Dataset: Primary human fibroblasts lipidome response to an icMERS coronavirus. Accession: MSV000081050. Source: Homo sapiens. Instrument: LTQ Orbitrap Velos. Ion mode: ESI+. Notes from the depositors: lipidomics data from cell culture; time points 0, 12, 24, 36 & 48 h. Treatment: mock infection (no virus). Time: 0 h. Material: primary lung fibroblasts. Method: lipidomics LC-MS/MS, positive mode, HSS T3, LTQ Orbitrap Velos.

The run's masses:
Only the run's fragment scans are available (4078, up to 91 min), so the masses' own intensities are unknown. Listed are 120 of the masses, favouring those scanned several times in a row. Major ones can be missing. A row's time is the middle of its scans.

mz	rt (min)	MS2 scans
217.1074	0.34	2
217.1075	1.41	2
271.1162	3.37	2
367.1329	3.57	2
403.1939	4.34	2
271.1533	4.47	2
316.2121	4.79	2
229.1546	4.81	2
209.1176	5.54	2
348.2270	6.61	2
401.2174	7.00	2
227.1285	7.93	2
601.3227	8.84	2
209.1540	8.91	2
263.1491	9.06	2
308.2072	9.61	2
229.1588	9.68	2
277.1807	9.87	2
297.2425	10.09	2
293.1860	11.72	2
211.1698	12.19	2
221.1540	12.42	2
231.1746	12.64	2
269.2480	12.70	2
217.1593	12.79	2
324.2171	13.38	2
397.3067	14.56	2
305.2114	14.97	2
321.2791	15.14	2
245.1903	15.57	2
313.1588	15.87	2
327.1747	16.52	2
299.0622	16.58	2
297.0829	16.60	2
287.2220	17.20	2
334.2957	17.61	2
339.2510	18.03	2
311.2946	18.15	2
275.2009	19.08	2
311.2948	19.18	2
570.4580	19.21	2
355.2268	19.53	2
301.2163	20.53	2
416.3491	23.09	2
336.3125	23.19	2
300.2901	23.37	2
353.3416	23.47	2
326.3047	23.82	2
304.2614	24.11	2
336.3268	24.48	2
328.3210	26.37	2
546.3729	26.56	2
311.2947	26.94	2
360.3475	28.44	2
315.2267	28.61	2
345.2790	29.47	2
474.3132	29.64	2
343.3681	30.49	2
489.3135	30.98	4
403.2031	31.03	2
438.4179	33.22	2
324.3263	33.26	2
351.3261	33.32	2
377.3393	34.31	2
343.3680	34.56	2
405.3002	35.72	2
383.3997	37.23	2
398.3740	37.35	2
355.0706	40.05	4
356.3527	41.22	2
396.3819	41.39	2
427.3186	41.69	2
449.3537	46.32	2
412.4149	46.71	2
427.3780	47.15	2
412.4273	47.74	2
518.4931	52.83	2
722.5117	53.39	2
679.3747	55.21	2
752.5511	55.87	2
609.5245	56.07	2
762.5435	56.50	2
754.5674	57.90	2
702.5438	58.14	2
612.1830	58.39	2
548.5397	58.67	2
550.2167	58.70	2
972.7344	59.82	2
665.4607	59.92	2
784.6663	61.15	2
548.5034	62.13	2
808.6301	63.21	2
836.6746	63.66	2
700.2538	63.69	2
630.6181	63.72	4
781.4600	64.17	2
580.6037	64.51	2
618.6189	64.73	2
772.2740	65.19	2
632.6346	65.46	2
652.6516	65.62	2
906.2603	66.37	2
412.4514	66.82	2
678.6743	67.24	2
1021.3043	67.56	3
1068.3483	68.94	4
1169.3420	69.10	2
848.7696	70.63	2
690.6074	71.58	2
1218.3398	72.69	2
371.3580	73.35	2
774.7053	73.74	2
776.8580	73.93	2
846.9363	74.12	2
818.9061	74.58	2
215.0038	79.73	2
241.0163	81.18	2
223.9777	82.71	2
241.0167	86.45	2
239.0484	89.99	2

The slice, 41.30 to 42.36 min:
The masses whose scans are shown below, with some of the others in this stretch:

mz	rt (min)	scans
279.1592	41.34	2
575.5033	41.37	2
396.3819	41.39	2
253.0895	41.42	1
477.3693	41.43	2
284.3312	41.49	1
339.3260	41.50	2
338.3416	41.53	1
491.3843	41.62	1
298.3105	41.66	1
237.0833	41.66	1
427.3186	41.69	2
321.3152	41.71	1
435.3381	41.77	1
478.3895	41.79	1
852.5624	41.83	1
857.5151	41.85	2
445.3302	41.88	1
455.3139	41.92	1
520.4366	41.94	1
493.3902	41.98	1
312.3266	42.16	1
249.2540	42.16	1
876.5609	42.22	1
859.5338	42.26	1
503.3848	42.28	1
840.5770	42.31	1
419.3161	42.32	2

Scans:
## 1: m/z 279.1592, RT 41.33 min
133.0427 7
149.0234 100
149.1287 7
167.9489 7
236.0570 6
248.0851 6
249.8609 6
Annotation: Likely formula C16H22O4 ([M+H]+, ion C16H23O4+). (p = 0.90). Likely class: Benzene and substituted derivatives.
Fragment ions:
149.0234 C8H5O3+

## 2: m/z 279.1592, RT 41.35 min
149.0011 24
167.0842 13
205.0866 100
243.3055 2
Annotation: Ion formula probably C16H23O4+. (p = 0.87).
Fragment ions:
205.0866 C12H13O3+

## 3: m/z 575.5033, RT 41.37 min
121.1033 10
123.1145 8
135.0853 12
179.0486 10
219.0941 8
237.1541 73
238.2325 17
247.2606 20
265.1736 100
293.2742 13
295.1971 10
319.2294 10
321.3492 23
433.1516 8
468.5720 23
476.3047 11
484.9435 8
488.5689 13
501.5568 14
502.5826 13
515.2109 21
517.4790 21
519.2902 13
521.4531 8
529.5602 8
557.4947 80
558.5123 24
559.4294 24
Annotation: Ion formula probably C37H67O4+. Much of the strong signal is not assigned to this ion.

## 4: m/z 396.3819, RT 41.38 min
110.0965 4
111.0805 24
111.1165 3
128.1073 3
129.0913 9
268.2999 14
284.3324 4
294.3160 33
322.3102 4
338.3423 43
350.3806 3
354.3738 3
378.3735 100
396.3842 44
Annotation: Level 4: C25H49NO2 | [M+H]+.
Fragment ions:
110.0965 C7H12N+
111.0805 C7H11O+
129.0913 C7H13O2+
268.2999 C18H38N+
284.3324 C19H42N+
294.3160 C20H40N+
338.3423 C22H44NO+
378.3735 C25H48NO+
396.3842 precursor

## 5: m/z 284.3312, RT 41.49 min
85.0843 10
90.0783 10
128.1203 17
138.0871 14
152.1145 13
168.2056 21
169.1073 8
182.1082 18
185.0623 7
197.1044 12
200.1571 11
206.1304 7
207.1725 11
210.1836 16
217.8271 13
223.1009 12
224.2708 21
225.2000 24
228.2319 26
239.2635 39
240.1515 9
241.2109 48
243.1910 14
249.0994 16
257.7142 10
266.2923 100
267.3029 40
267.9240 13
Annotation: Ion formula probably C19H42N+. Much of the strong signal is not assigned to this ion.

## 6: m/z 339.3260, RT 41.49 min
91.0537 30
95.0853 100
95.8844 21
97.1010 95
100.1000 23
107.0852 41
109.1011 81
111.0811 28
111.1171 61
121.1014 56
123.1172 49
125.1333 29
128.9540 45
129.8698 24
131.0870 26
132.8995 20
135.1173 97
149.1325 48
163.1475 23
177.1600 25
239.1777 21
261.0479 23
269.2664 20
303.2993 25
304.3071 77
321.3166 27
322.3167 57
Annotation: The ion is C22H43O2+. (p = 1.00).
Fragment ions:
91.0537 C7H7+
95.0853 C7H11+
97.1010 C7H13+
107.0852 C8H11+
109.1011 C8H13+
111.0811 C7H11O+
111.1171 C8H15+
121.1014 C9H13+
123.1172 C9H15+
125.1333 C9H17+
135.1173 C10H15+
149.1325 C11H17+
163.1475 C12H19+
321.3166 C22H41O+

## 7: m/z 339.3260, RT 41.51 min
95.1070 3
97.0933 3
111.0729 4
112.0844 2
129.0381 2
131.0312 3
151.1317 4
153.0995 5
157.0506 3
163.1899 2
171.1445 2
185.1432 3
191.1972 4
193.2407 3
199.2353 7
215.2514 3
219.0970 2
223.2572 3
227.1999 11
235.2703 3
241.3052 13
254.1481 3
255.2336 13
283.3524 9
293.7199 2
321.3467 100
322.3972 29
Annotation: Ion formula probably C22H43O2+. Much of the strong signal is not assigned to this ion.

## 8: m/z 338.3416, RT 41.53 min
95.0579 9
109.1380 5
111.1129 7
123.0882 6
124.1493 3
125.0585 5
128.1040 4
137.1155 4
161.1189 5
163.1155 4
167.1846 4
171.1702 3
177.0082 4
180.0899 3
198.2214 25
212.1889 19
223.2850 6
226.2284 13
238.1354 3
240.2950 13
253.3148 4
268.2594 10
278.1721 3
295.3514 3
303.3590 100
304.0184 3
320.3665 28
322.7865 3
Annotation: The ion is C22H44NO+. A better scan would help confirm this. Much of the strong signal is not assigned to this ion.

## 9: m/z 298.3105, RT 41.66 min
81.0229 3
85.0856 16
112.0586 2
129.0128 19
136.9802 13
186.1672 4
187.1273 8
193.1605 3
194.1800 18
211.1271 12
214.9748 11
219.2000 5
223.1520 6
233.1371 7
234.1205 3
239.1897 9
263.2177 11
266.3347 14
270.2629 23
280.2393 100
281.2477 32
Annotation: The ion is C19H40NO+. Much of the strong signal is not assigned to this ion.

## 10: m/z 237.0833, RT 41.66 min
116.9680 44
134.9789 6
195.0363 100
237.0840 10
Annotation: Likely inorganic or metal-containing ion. (p = 0.93)

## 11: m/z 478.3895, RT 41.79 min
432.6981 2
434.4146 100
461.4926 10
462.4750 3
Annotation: Ion formula probably C29H52NO4+. Much of the strong signal is not assigned to this ion.

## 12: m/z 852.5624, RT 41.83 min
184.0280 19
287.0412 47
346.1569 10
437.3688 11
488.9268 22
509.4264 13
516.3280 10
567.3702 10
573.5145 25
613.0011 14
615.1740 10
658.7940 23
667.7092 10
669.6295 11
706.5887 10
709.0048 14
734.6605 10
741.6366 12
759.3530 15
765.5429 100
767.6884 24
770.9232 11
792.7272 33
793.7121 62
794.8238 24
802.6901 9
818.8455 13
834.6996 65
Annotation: The ion is C43H83NO13P+. Another ion of the same compound would help confirm this. Much of the strong signal is not assigned to this ion.

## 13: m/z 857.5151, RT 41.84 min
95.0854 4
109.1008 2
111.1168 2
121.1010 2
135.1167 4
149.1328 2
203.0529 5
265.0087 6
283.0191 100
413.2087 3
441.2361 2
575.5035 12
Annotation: Likely formula C43H79O13P ([M+Na]+, ion C43H79NaO13P+). (p = 0.92). Likely class: Glycerophospholipids.
Fragment ions:
135.1167 C10H15+
203.0529 C6H12NaO6+
265.0087 C6H11NaO8P+
283.0191 C6H13NaO9P+

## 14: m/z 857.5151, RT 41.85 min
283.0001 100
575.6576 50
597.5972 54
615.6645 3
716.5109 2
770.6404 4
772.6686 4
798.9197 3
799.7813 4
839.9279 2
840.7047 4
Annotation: Likely formula C43H79O13P ([M+Na]+, ion C43H79NaO13P+). A better scan would help confirm this. (p = 0.92)

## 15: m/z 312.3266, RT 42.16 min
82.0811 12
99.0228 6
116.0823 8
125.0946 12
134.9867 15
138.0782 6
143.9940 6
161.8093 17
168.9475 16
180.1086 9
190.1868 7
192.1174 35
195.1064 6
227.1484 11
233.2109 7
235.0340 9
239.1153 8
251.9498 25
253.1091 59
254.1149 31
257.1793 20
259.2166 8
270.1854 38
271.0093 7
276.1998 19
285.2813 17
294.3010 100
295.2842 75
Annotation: Ion formula probably C20H42NO+. A better scan would help confirm this. Much of the strong signal is not assigned to this ion.

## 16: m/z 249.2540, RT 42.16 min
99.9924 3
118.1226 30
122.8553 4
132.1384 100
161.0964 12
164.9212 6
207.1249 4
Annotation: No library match. No formula scored well. Small ions: 132.1384 C7H18NO+, 118.1226 C6H16NO+.

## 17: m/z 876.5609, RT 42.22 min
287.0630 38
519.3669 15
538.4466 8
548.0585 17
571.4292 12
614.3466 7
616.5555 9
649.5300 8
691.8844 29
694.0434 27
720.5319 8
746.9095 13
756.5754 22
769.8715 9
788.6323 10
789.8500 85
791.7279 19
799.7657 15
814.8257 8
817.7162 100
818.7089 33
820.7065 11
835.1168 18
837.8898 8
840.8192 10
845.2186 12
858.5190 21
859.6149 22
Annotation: Ion formula probably C45H83NO13P+. Much of the strong signal is not assigned to this ion.

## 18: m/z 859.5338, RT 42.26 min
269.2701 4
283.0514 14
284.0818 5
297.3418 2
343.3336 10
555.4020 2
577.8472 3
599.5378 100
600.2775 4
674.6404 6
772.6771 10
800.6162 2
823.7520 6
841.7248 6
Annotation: Ion formula probably C50H76NaO10+.

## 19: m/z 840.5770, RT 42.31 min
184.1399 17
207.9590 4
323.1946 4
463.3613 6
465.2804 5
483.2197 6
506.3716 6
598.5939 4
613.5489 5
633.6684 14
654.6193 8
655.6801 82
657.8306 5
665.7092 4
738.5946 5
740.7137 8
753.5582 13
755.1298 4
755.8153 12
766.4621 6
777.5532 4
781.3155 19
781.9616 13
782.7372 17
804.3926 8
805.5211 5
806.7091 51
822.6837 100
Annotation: Ion formula probably C46H83NO10P+. A better scan would help confirm this. Much of the strong signal is not assigned to this ion.

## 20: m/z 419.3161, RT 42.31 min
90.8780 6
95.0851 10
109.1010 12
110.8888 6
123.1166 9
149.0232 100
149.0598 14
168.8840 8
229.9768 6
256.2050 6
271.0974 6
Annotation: Likely formula C26H42O4 ([M+H]+, ion C26H43O4+). (p = 0.95). Likely class: Benzene and substituted derivatives.
Fragment ions:
95.0851 C7H11+
109.1010 C8H13+
123.1166 C9H15+
149.0232 C8H5O3+
149.0598 C9H9O2+
Possible structures for C26H42O4 [M+H]+ (probability):
Diisononyl phthalate, CC(C)CCCCCCOC(=O)c1ccccc1C(=O)OCCCCCCC(C)C 0.24
2-(16-methylheptadecoxycarbonyl)benzoic acid, CC(C)CCCCCCCCCCCCCCCOC(=O)c1ccccc1C(=O)O 0.07
2-octadecoxycarbonylbenzoic acid, CCCCCCCCCCCCCCCCCCOC(=O)c1ccccc1C(=O)O 0.06
Octyl decyl phthalate, CCCCCCCCCCOC(=O)c1ccccc1C(=O)OCCCCCCCC 0.04
bis(2,3-dimethylheptan-2-yl) benzene-1,2-dicarboxylate, CCCCC(C)C(C)(C)OC(=O)c1ccccc1C(=O)OC(C)(C)C(C)CCCC 0.03
something else 0.56

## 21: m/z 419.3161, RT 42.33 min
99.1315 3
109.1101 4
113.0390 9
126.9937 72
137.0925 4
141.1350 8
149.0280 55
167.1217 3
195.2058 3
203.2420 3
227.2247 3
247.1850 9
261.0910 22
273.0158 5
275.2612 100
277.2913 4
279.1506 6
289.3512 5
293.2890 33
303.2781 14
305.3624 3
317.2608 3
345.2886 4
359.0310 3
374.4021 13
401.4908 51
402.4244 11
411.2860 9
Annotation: The ion is C26H43O4+. A better scan would help confirm this. Much of the strong signal is not assigned to this ion.

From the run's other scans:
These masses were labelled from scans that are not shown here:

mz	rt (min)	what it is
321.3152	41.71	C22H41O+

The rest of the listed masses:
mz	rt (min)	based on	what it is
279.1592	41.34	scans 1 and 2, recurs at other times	probably C16H22O4 [M+H]+ (perhaps background, or a peak's tail)
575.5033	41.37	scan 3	tentatively C37H67O4+ (the spectrum may be mixed)
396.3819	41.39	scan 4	probably C25H49NO2 [M+H]+
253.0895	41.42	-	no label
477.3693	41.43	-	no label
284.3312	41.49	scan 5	tentatively C19H42N+ (the spectrum may be mixed)
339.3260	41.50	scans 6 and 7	C22H43O2+
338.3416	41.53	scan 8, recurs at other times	probably C22H44NO+ (the spectrum may be mixed) (perhaps background, or a peak's tail)
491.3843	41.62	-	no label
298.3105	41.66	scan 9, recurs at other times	probably C19H40NO+ (the spectrum may be mixed) (perhaps background, or a peak's tail)
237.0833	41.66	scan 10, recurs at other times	probably an inorganic or metal-containing ion (perhaps background, or a peak's tail)
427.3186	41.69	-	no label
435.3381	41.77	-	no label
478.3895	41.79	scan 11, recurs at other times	tentatively C29H52NO4+ (the spectrum may be mixed) (perhaps background, or a peak's tail)
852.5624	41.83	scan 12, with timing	probably [M+NH4]+ of the molecule that gives 857.5151 (C43H79O13P)
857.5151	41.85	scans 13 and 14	probably C43H79O13P [M+Na]+
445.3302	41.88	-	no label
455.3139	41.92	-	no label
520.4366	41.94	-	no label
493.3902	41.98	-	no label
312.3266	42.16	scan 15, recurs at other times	tentatively C20H42NO+ (the spectrum may be mixed) (perhaps background, or a peak's tail)
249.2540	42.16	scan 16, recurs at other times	no label (perhaps background, or a peak's tail)
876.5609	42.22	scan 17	tentatively C45H83NO13P+ (the spectrum may be mixed)
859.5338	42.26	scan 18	tentatively C50H76NaO10+
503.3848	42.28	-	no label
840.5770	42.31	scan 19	tentatively C46H83NO10P+ (the spectrum may be mixed)
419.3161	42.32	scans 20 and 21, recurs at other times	probably C26H42O4 [M+H]+ (perhaps background, or a peak's tail)

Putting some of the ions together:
- At 41.85 min, 2 masses probably come from one molecule, C43H79O13P: 857.5151 [M+Na]+ and 852.5624 [M+NH4]+.